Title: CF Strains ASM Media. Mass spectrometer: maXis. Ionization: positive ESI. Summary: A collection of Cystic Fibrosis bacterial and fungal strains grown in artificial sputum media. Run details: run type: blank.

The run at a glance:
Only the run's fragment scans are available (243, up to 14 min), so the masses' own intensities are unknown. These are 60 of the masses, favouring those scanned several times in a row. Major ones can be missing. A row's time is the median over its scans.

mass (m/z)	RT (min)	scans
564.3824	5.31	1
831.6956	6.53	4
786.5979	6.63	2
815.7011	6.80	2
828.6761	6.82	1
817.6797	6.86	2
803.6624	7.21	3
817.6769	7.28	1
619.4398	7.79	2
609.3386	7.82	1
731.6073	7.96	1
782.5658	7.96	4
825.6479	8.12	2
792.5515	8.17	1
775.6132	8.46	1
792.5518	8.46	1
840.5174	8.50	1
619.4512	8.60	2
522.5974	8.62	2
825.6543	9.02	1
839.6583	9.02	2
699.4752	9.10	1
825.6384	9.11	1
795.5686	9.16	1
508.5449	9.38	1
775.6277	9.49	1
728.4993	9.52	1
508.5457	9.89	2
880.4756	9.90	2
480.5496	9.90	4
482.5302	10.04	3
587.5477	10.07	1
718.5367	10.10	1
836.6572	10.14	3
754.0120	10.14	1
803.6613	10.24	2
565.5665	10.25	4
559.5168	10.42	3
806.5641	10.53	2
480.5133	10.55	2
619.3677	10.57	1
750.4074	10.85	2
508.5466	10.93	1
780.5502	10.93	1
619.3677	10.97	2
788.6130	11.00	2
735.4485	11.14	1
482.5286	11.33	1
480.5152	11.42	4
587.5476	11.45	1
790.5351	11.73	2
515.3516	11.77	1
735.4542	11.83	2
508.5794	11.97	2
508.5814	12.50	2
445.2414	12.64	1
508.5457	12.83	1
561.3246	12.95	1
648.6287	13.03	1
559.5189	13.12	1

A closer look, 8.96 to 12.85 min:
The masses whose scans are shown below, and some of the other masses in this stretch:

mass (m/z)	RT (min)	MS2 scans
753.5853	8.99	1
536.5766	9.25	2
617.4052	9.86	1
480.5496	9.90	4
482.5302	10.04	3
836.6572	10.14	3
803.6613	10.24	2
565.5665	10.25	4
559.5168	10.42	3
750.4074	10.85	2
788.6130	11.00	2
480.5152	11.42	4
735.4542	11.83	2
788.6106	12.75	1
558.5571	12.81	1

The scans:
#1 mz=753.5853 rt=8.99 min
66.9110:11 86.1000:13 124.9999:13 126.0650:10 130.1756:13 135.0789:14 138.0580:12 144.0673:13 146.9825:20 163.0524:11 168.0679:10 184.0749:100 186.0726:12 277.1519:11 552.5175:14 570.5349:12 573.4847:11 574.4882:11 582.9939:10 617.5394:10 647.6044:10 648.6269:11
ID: Best ion formula, uncertain: C41H83N2NaO6P+. Another ion of the same compound would help confirm this.
Peak formulas, by exact mass: m/z 135.0789 C7H12NaO+; m/z 146.9825 C2H5NaO4P+; m/z 552.5175 C38H66NO+; m/z 648.6269 C40H83NNaO3+ loss of CNO3P

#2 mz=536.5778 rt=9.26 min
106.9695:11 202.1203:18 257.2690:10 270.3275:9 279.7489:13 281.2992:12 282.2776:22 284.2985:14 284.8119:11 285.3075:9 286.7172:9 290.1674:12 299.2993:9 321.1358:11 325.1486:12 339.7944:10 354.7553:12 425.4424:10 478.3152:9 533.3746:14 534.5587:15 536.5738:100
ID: Best ion formula, uncertain: C36H74NO+.

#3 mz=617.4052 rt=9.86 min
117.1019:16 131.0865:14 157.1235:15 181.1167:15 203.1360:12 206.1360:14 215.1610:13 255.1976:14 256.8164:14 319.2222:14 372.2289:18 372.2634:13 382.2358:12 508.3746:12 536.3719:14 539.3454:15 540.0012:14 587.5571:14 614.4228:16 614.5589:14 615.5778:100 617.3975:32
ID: Low-mass fragments fit 157.1235 C9H17O2+, 131.0865 C10H11+, 117.1019 C5H13N2O+. No formula scored well. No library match.

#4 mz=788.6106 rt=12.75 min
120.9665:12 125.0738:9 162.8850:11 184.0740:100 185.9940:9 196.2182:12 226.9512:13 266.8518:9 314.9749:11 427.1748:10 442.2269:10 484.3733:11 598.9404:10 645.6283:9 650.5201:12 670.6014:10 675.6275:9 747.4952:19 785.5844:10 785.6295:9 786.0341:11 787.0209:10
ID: Tentatively the lipid PC 36:1 (C44H86NO8P, [M+H]+). This scan alone may not settle the call.
Peak formulas, by exact mass: m/z 184.0740 C5H15NO4P+; m/z 185.9940 C6H5NO4P+; m/z 484.3733 C24H55NO6P+

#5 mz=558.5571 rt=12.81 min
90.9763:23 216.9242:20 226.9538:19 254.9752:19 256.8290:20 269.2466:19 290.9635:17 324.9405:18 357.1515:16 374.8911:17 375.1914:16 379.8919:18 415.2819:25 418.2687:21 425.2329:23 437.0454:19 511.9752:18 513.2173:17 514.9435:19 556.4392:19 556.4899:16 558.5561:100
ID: Best ion formula, uncertain: C36H73NNaO+. Another ion of the same compound would help confirm this. Some main peaks are unassigned, so the spectrum may be mixed.

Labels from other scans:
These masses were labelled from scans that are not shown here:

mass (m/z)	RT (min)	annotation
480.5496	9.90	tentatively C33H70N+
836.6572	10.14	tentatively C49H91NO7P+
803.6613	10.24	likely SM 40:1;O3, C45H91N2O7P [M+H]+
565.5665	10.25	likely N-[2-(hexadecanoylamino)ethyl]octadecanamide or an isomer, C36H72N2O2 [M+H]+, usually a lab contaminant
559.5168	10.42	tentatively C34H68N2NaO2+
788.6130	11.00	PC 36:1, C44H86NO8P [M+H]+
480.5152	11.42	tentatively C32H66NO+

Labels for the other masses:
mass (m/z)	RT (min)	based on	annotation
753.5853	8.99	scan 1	tentatively C41H83N2NaO6P+
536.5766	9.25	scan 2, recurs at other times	tentatively C36H74NO+ (perhaps background, or a peak's tail)
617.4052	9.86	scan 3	no label
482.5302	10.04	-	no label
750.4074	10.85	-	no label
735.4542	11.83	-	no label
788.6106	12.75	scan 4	tentatively PC 36:1, C44H86NO8P [M+H]+
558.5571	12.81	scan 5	tentatively C36H73NNaO+ (the spectrum may be mixed)